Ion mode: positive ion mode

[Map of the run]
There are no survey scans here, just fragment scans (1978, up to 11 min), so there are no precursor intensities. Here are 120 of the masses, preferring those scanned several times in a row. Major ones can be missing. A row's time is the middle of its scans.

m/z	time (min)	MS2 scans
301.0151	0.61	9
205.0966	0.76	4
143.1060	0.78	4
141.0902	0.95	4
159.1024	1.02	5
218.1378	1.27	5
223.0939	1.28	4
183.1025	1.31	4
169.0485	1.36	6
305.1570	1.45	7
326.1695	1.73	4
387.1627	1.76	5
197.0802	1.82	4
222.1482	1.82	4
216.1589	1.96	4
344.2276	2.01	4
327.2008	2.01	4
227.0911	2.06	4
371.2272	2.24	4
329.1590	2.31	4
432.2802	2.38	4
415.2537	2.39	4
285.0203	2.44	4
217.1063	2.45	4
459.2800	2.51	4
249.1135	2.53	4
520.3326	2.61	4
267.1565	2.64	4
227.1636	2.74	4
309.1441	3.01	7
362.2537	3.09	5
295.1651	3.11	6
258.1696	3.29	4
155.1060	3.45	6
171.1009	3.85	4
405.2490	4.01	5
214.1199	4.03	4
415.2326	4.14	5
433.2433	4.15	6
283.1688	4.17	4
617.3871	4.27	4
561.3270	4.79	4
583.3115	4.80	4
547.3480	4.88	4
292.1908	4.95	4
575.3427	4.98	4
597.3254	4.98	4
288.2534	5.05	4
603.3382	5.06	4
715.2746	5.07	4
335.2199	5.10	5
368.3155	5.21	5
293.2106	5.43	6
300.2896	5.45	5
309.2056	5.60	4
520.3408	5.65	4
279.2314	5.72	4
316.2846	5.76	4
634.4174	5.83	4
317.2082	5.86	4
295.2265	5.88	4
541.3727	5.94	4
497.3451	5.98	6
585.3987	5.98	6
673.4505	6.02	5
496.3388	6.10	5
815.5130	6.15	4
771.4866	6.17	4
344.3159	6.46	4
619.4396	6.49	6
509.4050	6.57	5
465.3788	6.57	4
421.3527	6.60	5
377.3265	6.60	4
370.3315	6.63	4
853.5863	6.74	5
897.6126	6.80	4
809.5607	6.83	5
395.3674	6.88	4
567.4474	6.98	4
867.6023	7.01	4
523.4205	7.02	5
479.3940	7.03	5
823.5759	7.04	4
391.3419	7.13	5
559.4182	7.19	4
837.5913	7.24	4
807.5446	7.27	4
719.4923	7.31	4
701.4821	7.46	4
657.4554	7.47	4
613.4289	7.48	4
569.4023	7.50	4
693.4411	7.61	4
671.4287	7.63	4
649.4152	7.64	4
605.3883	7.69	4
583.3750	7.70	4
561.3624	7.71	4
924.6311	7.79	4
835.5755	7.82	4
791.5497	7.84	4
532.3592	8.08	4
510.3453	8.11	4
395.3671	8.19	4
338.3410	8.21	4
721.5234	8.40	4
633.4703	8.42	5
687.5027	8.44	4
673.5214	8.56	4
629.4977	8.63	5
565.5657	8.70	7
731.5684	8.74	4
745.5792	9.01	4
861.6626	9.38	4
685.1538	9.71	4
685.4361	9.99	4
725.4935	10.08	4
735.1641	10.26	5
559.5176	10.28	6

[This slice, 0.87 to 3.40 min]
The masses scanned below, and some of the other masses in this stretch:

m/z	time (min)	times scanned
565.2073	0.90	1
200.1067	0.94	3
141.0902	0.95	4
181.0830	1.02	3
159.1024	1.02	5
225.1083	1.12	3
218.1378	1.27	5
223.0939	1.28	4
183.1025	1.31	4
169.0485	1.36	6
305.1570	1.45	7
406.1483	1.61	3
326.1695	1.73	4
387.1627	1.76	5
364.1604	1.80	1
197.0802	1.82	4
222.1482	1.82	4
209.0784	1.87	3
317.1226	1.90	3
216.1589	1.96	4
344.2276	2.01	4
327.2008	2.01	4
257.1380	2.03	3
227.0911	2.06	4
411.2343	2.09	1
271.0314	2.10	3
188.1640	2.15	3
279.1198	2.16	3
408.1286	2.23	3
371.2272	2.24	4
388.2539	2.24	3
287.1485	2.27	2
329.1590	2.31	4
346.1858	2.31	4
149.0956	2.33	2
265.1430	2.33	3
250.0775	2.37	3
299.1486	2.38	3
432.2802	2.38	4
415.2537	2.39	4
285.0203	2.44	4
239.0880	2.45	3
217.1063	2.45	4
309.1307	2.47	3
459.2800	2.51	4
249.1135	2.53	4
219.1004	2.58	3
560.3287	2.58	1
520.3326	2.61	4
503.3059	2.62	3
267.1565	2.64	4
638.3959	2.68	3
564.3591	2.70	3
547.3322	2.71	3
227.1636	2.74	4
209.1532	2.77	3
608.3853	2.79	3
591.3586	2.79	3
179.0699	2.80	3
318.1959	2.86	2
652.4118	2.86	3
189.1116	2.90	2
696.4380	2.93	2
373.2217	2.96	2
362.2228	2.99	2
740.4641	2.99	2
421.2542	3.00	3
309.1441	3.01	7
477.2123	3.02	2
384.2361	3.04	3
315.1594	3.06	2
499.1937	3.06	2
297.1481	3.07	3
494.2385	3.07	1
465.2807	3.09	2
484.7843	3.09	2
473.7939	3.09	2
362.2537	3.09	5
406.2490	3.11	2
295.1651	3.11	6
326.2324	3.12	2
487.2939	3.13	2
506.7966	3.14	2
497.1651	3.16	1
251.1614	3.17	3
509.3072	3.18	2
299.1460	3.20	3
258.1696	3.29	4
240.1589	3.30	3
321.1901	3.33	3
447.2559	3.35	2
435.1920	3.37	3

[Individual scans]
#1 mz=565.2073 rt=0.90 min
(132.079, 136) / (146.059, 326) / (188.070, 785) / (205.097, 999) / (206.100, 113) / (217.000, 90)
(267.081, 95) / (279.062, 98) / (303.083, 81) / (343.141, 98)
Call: Ion formula probably C24H33N6O8S+.
Assigned peaks:
  343.141: C13H27O8S+
  279.062: C13H7N6O2+
  267.081: C8H15N2O8+
  217.000: C4H9O8S+
  205.097: C11H13N2O2+
  188.070: C11H10NO2+

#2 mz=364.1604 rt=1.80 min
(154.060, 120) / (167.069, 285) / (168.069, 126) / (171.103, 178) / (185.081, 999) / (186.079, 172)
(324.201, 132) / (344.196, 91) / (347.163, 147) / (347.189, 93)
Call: Ion C15H26NO9+, likely [M+NH4]+ of C15H22O9; structure open.
Assigned peaks:
  185.081: C9H13O4+
  167.069: C9H11O3+

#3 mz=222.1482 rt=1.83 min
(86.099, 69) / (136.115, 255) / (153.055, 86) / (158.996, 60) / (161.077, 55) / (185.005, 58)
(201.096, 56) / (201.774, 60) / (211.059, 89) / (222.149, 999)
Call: Ion formula probably C13H20NO2+. This scan alone may not settle the call.

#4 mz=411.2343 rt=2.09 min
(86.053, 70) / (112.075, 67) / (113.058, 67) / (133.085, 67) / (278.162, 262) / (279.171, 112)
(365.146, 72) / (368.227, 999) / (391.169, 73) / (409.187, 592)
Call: Precursor loses HNCO to 368.227. By mass alone: 133.085 C6H13O3+.

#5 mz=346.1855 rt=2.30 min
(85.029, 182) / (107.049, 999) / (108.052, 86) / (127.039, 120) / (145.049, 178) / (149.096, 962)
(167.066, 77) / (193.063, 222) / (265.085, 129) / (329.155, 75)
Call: Tentatively Rhododendrin, CC(CCc1ccc(O)cc1)OC1OC(CO)C(O)C(O)C1O or a related isomer (C16H24O7, [M+NH4]+).
Assigned peaks:
  149.096: C10H13O+
  145.049: C6H9O4+
  127.039: C6H7O3+
  107.049: C7H7O+
  85.029: C4H5O2+

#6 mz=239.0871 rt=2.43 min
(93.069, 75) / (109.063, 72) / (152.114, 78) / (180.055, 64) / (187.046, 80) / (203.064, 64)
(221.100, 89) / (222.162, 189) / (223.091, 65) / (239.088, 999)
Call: No confident match or formula.

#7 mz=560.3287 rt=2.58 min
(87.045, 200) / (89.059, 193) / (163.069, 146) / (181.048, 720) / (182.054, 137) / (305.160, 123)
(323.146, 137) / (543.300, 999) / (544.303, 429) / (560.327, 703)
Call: Precursor loses NH3 to 543.300. By mass alone: 89.059 C4H9O2+.

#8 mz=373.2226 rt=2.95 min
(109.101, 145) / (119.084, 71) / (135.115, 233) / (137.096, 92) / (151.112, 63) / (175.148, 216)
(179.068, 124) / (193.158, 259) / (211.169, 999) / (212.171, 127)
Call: Tentatively CC1=C(CCC(C)OC2OC(CO)C(O)C(O)C2O)C(C)(C)CC(=O)C1 or a related isomer (C19H32O7, [M+H]+).
Assigned peaks:
  211.169: C13H23O2+
  193.158: C13H21O+
  175.148: C13H19+
  151.112: C10H15O+
  137.096: C9H13O+
  119.084: C9H11+
  109.101: C8H13+

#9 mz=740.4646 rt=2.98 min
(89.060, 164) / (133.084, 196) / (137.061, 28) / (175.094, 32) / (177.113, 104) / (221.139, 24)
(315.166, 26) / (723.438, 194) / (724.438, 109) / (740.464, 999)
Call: Ion formula probably C32H70NO17+. This scan alone may not settle the call.

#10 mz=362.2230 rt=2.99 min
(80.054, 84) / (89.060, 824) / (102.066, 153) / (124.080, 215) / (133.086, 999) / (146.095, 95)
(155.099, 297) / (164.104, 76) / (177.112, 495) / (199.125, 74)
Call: By mass alone: 146.095 C10H12N+, 133.086 C6H13O3+, 89.060 C4H9O2+.

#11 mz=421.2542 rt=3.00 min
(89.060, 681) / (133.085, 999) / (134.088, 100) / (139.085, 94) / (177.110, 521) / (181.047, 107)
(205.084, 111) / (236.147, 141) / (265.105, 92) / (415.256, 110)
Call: By mass alone: 89.060 C4H9O2+.

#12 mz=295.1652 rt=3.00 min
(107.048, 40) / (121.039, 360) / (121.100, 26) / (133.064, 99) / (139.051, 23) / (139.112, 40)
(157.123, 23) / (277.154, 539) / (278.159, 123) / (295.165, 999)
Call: Ion C15H23N2O4+, likely [M+H]+ of C15H22N2O4; structure open. This scan alone may not settle the call.
Assigned peaks:
  295.165: C15H23N2O4+ precursor
  277.154: C15H21N2O3+
  157.123: C9H17O2+
  139.112: C9H15O+
  139.051: C6H7N2O2+
  133.064: C9H9O+
  121.100: C9H13+
  121.039: C6H5N2O+
  107.048: C7H7O+

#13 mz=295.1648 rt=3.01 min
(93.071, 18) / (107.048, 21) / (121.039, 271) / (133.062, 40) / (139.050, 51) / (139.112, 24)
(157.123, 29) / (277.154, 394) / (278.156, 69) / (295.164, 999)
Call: Ion C15H23N2O4+, likely [M+H]+ of C15H22N2O4; structure open. This scan alone may not settle the call.
Assigned peaks:
  295.164: C15H23N2O4+ precursor
  277.154: C15H21N2O3+
  157.123: C9H17O2+
  139.112: C9H15O+
  139.050: C6H7N2O2+
  121.039: C6H5N2O+
  107.048: C7H7O+

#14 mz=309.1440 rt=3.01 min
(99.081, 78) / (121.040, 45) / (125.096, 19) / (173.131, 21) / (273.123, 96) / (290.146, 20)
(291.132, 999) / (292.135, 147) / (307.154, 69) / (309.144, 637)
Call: Ion C15H21N2O5+, likely [M+H]+ of C15H20N2O5; structure open.
Assigned peaks:
  309.144: C15H21N2O5+ precursor
  291.132: C15H19N2O4+
  273.123: C15H17N2O3+
  121.040: C6H5N2O+
  99.081: C6H11O+

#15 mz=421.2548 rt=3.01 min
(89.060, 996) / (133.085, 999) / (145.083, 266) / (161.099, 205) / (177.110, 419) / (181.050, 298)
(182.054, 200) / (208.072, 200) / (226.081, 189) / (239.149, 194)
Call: By mass alone: 89.060 C4H9O2+.

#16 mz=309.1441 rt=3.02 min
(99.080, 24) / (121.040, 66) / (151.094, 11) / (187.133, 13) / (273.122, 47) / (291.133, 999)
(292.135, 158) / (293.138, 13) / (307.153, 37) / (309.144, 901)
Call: Ion C15H21N2O5+, likely [M+H]+ of C15H20N2O5; structure open.
Assigned peaks:
  309.144: C15H21N2O5+ precursor
  291.133: C15H19N2O4+
  273.122: C15H17N2O3+

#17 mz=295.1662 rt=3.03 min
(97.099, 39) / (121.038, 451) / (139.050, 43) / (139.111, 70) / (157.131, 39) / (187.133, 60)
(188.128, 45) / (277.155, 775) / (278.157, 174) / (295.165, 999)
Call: Ion C15H23N2O4+, likely [M+H]+ of C15H22N2O4; structure open. This scan alone may not settle the call.
Assigned peaks:
  295.165: C15H23N2O4+ precursor
  277.155: C15H21N2O3+
  188.128: C9H18NO3+
  187.133: C10H19O3+
  139.111: C9H15O+
  139.050: C6H7N2O2+

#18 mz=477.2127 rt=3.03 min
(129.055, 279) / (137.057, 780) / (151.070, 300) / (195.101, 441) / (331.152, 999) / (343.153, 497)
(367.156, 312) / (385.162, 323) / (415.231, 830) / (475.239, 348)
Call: Ion formula probably C26H29N4O5+.
Assigned peaks:
  385.162: C20H23N3O5+•
  331.152: C19H23O5+
  195.101: C11H15O3+
  151.070: C4H11N2O4+
  137.057: C6H7N3O+•
  129.055: C6H9O3+

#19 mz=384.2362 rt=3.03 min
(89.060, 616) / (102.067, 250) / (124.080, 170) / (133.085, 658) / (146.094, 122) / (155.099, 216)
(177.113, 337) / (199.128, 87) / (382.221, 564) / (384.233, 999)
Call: By mass alone: 89.060 C4H9O2+. Ranked ion formulas (unconfirmed): C20H34NO6+ 0.16.

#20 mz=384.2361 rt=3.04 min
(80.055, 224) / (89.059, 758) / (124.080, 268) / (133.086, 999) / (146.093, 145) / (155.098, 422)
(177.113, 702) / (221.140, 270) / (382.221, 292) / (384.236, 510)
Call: Ion formula probably C20H34NO6+. This scan alone may not settle the call.
Assigned peaks:
  384.236: C20H34NO6+ precursor
  221.140: C13H19NO2+•
  133.086: C6H13O3+
  89.059: C4H9O2+

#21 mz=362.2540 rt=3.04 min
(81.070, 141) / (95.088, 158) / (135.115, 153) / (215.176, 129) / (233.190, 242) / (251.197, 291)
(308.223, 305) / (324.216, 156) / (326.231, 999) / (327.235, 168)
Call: Ion C18H36NO6+, likely [M+H]+ of C18H35NO6; structure open. This scan alone may not settle the call.
Ranked candidates for C18H35NO6 [M+H]+:
  O=C(O)CNC(=O)CCCCCCCC(O)C(O)CCCCCCO (in silico) 0.15
  something else 0.85
Assigned peaks:
  326.231: C18H32NO4+
  233.190: C16H25O+
  81.070: C6H9+

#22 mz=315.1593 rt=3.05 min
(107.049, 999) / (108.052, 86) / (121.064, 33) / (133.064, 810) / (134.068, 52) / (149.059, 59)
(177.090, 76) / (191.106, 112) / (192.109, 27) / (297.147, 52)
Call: [M+H]+ of C19H22O4. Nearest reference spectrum Platyphyllonol, Oc1ccc(CCC(=O)CC(O)CCc2ccc(O)cc2)cc1; the fit is partial, so an isomer is as likely.
Assigned peaks:
  133.064: C9H9O+
  121.064: C8H9O+
  107.049: C7H7O+

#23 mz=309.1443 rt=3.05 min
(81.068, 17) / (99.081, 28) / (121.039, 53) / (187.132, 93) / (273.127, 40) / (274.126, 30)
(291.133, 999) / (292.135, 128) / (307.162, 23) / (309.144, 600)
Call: Ion C15H21N2O5+, likely [M+H]+ of C15H20N2O5; structure open.
Assigned peaks:
  309.144: C15H21N2O5+ precursor
  291.133: C15H19N2O4+
  121.039: C6H5N2O+

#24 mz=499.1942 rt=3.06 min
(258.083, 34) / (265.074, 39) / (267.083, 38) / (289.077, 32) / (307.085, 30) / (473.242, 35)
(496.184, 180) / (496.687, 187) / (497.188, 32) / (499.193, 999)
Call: Ion formula probably C25H32NaO9+. This scan alone may not settle the call.

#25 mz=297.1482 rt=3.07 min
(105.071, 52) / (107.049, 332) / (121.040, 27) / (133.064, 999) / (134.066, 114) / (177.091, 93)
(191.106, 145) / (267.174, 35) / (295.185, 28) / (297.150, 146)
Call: Elutes with scan 22, and the two masses fit one molecule, C19H22O4, as [M+H]+ there and [M+H-H2O]+ here. That would make the ion C19H21O3+.
Assigned peaks:
  297.150: C19H21O3+ precursor
  191.106: C12H15O2+
  177.091: C11H13O2+
  133.064: C9H9O+
  107.049: C7H7O+

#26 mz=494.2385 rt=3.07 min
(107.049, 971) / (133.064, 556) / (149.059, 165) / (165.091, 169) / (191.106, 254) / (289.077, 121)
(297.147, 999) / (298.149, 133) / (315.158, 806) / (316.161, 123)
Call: Level 3: C25H32O9 | [M+NH4]+ | 1,7-bis(4-hydroxyphenyl)-5-[(2R,3R,4S,5S,6R)-3,4,5-trihydroxy-6-(hydroxymethyl)oxan-2-yl]oxyheptan-3-one or isomer | O=C(CCc1ccc(O)cc1)CC(CCc1ccc(O)cc1)OC1OC(CO)C(O)C(O)C1O.
Assigned peaks:
  315.158: C19H23O4+
  297.147: C19H21O3+
  191.106: C12H15O2+
  165.091: C10H13O2+
  149.059: C9H9O2+
  133.064: C9H9O+
  107.049: C7H7O+

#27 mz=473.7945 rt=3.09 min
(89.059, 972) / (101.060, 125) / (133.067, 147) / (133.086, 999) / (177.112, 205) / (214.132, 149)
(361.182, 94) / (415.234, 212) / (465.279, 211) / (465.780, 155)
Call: By mass alone: 133.086 C6H13O3+, 101.060 C5H9O2+, 89.059 C4H9O2+.

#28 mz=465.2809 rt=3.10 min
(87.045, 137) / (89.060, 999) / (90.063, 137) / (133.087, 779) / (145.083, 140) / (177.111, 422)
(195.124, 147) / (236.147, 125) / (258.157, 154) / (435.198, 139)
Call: By mass alone: 89.060 C4H9O2+.

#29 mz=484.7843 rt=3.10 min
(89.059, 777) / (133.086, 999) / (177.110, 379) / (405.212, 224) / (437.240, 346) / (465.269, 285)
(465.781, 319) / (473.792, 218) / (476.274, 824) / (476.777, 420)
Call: By mass alone: 133.086 C6H13O3+, 89.059 C4H9O2+.

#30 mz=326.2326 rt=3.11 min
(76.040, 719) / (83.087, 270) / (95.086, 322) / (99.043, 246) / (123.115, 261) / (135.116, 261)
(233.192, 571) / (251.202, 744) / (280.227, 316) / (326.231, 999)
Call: Ion C18H32NO4+, likely [M+H]+ of C18H31NO4; structure open.

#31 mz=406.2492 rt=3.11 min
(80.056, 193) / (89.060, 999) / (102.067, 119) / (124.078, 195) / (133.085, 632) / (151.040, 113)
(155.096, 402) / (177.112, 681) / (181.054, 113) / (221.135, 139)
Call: By mass alone: 133.085 C6H13O3+, 89.060 C4H9O2+.

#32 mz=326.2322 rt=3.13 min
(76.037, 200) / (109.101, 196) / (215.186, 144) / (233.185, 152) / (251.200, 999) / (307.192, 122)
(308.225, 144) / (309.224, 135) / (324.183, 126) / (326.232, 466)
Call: Ion C18H32NO4+, likely [M+H]+ of C18H31NO4; structure open. Likely class: Carboxylic acids and derivatives.
Assigned peaks:
  326.232: C18H32NO4+ precursor
  251.200: C16H27O2+
  109.101: C8H13+

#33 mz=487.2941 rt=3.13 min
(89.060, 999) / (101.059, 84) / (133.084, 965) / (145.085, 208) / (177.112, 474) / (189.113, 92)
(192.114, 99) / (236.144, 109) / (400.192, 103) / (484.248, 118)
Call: By mass alone: 101.059 C5H9O2+, 89.060 C4H9O2+.

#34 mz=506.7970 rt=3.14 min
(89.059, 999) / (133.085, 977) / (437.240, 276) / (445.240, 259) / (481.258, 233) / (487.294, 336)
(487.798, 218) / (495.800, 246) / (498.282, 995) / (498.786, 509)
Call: By mass alone: 89.059 C4H9O2+.

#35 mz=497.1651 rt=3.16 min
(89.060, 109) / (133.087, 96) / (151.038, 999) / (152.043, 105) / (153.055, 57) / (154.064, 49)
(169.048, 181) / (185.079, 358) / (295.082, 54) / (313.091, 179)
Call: Ion C23H29O12+, likely [M+H]+ of C23H28O12; structure open.
Ranked candidates for C23H28O12 [M+H]+:
  COc1cc(C(=O)OCC2OC(Oc3cc(OC)c(OC)c(OC)c3)C(O)C(O)C2O)ccc1O 0.52
  something else 0.48
Assigned peaks:
  313.091: C14H17O8+
  295.082: C14H15O7+
  185.079: C9H13O4+
  169.048: C8H9O4+
  153.055: C8H9O3+
  151.038: C8H7O3+
  89.060: C4H9O2+

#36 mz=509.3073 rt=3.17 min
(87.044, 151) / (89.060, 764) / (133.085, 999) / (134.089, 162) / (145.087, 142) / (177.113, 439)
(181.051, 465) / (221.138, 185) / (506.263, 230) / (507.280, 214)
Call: By mass alone: 89.060 C4H9O2+, 87.044 C4H7O2+.

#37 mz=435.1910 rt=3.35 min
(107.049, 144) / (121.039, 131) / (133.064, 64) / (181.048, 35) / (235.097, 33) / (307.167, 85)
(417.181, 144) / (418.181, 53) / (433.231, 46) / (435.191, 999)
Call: Precursor loses H2O to 417.181. By mass alone: 107.049 C7H7O+.

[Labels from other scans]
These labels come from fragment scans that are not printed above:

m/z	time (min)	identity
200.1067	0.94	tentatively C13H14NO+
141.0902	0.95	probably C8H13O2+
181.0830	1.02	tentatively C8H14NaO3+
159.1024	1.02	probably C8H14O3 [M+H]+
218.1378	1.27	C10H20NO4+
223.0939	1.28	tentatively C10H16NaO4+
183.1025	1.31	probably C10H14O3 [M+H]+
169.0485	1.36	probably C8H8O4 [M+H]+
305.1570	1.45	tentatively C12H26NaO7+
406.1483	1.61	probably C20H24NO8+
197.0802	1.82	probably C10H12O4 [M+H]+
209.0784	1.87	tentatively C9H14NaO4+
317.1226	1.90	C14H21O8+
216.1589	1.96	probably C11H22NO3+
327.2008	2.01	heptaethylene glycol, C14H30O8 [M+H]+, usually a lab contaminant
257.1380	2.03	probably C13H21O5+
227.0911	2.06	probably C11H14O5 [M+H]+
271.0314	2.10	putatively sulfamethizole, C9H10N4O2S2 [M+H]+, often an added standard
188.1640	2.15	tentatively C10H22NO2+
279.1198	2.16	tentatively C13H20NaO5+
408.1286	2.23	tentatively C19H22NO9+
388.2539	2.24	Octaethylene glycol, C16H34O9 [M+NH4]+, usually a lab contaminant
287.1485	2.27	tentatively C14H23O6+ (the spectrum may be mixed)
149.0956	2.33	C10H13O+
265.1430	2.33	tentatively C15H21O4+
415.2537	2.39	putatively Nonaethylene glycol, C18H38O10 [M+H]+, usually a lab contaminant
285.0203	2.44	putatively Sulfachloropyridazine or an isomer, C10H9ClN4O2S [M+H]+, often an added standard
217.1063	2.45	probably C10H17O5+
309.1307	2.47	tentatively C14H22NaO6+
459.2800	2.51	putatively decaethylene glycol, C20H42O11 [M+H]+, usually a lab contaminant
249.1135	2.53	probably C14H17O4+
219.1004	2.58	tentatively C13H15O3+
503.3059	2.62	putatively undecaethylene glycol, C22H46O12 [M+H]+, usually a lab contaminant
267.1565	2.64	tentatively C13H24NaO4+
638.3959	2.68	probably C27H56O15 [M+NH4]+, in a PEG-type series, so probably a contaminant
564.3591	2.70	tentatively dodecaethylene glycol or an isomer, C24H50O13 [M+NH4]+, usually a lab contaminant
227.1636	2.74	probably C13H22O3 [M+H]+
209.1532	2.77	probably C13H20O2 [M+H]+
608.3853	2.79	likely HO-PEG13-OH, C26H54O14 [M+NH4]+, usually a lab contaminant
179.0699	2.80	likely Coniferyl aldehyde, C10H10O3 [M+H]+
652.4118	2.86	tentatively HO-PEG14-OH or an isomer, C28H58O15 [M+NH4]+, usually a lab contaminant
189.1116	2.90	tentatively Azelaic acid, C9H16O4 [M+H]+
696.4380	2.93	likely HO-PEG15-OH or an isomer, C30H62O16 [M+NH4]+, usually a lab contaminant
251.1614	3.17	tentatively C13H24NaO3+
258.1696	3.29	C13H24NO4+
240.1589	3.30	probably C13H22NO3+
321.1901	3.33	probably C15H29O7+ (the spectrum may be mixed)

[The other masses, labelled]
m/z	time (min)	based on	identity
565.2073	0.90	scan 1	tentatively C24H33N6O8S+
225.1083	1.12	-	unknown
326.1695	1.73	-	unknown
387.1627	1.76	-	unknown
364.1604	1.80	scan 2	probably C15H22O9 [M+NH4]+
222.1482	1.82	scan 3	tentatively C13H20NO2+
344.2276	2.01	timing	probably [M+NH4]+ of the molecule that gives 327.2008 (heptaethylene glycol), usually a lab contaminant
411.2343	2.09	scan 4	unknown
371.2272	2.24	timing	probably [M+H]+ of the molecule that gives 388.2539 (Octaethylene glycol), usually a lab contaminant
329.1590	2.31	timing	probably [M+H]+ of the molecule that gives 346.1858 (tentatively Rhododendrin or an isomer)
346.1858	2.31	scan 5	tentatively Rhododendrin or an isomer, C16H24O7 [M+NH4]+
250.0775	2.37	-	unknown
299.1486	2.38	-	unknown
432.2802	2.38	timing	probably [M+NH4]+ of the molecule that gives 415.2537 (putatively Nonaethylene glycol), usually a lab contaminant
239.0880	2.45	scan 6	unknown
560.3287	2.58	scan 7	unknown
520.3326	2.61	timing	probably [M+NH4]+ of the molecule that gives 503.3059 (putatively undecaethylene glycol), usually a lab contaminant
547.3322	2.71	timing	probably [M+H]+ of the molecule that gives 564.3591 (tentatively dodecaethylene glycol or an isomer), usually a lab contaminant
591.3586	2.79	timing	probably [M+H]+ of the molecule that gives 608.3853 (likely HO-PEG13-OH), usually a lab contaminant
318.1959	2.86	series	probably a PEG-type polymer or detergent, in a series 44.026 Da apart in neutral mass
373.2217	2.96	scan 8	tentatively CC1=C(CCC(C)OC2OC(CO)C(O)C(O)C2O)C(C)(C)CC(=O)C1 or an isomer, C19H32O7 [M+H]+
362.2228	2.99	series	probably a PEG-type polymer or detergent, in a series 44.026 Da apart in neutral mass
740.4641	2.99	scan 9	tentatively C32H70NO17+, in a PEG-type series, so probably a contaminant
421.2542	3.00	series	probably a PEG-type polymer or detergent, in a series 44.026 Da apart in neutral mass
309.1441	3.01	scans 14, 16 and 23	probably C15H20N2O5 [M+H]+
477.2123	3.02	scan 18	tentatively C26H29N4O5+
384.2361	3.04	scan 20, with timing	tentatively C20H34NO6+, though it may just be [M+Na]+ of the molecule that gives 362.2537 (C18H35NO6)
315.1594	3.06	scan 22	tentatively Platyphyllonol or an isomer, C19H22O4 [M+H]+
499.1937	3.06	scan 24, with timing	probably [M+Na]+ of the molecule that gives 494.2385 (C25H32O9)
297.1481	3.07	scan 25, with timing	probably [M+H-H2O]+ of the molecule that gives 315.1594 (tentatively Platyphyllonol or an isomer)
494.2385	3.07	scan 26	tentatively 1,7-bis(4-hydroxyphenyl)-5-[(2R,3R,4S,5S,6R)-3,4,5-trihydroxy-6-(hydroxymethyl)oxan-2-yl]oxyheptan-3-one or an isomer, C25H32O9 [M+NH4]+
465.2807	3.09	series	probably a PEG-type polymer or detergent, in a series 44.026 Da apart in neutral mass
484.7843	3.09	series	probably a PEG-type polymer or detergent, in a series 44.026 Da apart in neutral mass
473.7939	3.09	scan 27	unknown
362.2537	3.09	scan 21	probably C18H35NO6 [M+H]+
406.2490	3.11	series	probably a PEG-type polymer or detergent, in a series 44.026 Da apart in neutral mass
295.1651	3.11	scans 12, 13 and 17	probably C15H22N2O4 [M+H]+
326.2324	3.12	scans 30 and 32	probably C18H31NO4 [M+H]+
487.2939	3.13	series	probably a PEG-type polymer or detergent, in a series 44.026 Da apart in neutral mass
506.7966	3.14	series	probably a PEG-type polymer or detergent, in a series 44.026 Da apart in neutral mass
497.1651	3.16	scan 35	probably C23H28O12 [M+H]+
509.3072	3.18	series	probably a PEG-type polymer or detergent, in a series 44.026 Da apart in neutral mass
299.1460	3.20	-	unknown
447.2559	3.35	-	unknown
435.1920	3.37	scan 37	unknown

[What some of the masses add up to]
- At 2.01 min, 2 masses probably come from one molecule, heptaethylene glycol (C14H30O8), usually a lab contaminant: 327.2008 [M+H]+ and 344.2276 [M+NH4]+.
- At 2.24 min, 2 masses probably come from one molecule, Octaethylene glycol (C16H34O9), usually a lab contaminant: 388.2539 [M+NH4]+ and 371.2272 [M+H]+.
- At 2.31 min, 2 masses probably come from one molecule, tentatively Rhododendrin or an isomer (C16H24O7): 346.1858 [M+NH4]+ and 329.1590 [M+H]+.
- At 2.39 min, 2 masses probably come from one molecule, putatively Nonaethylene glycol (C18H38O10), usually a lab contaminant: 415.2537 [M+H]+ and 432.2802 [M+NH4]+.
- At 2.62 min, 2 masses probably come from one molecule, putatively undecaethylene glycol (C22H46O12), usually a lab contaminant: 503.3059 [M+H]+ and 520.3326 [M+NH4]+.
- At 2.70 min, 2 masses probably come from one molecule, tentatively dodecaethylene glycol or an isomer (C24H50O13), usually a lab contaminant: 564.3591 [M+NH4]+ and 547.3322 [M+H]+.
- At 2.79 min, 2 masses probably come from one molecule, likely HO-PEG13-OH (C26H54O14), usually a lab contaminant: 608.3853 [M+NH4]+ and 591.3586 [M+H]+.
- At 3.06 min, 2 masses probably come from one molecule, tentatively Platyphyllonol or an isomer (C19H22O4): 315.1594 [M+H]+ and 297.1481 [M+H-H2O]+.
- At 3.07 min, 2 masses probably come from one molecule, tentatively 1,7-bis(4-hydroxyphenyl)-5-[(2R,3R,4S,5S,6R)-3,4,5-trihydroxy-6-(hydroxymethyl)oxan-2-yl]oxyheptan-3-one or an isomer (C25H32O9): 494.2385 [M+NH4]+ and 499.1937 [M+Na]+.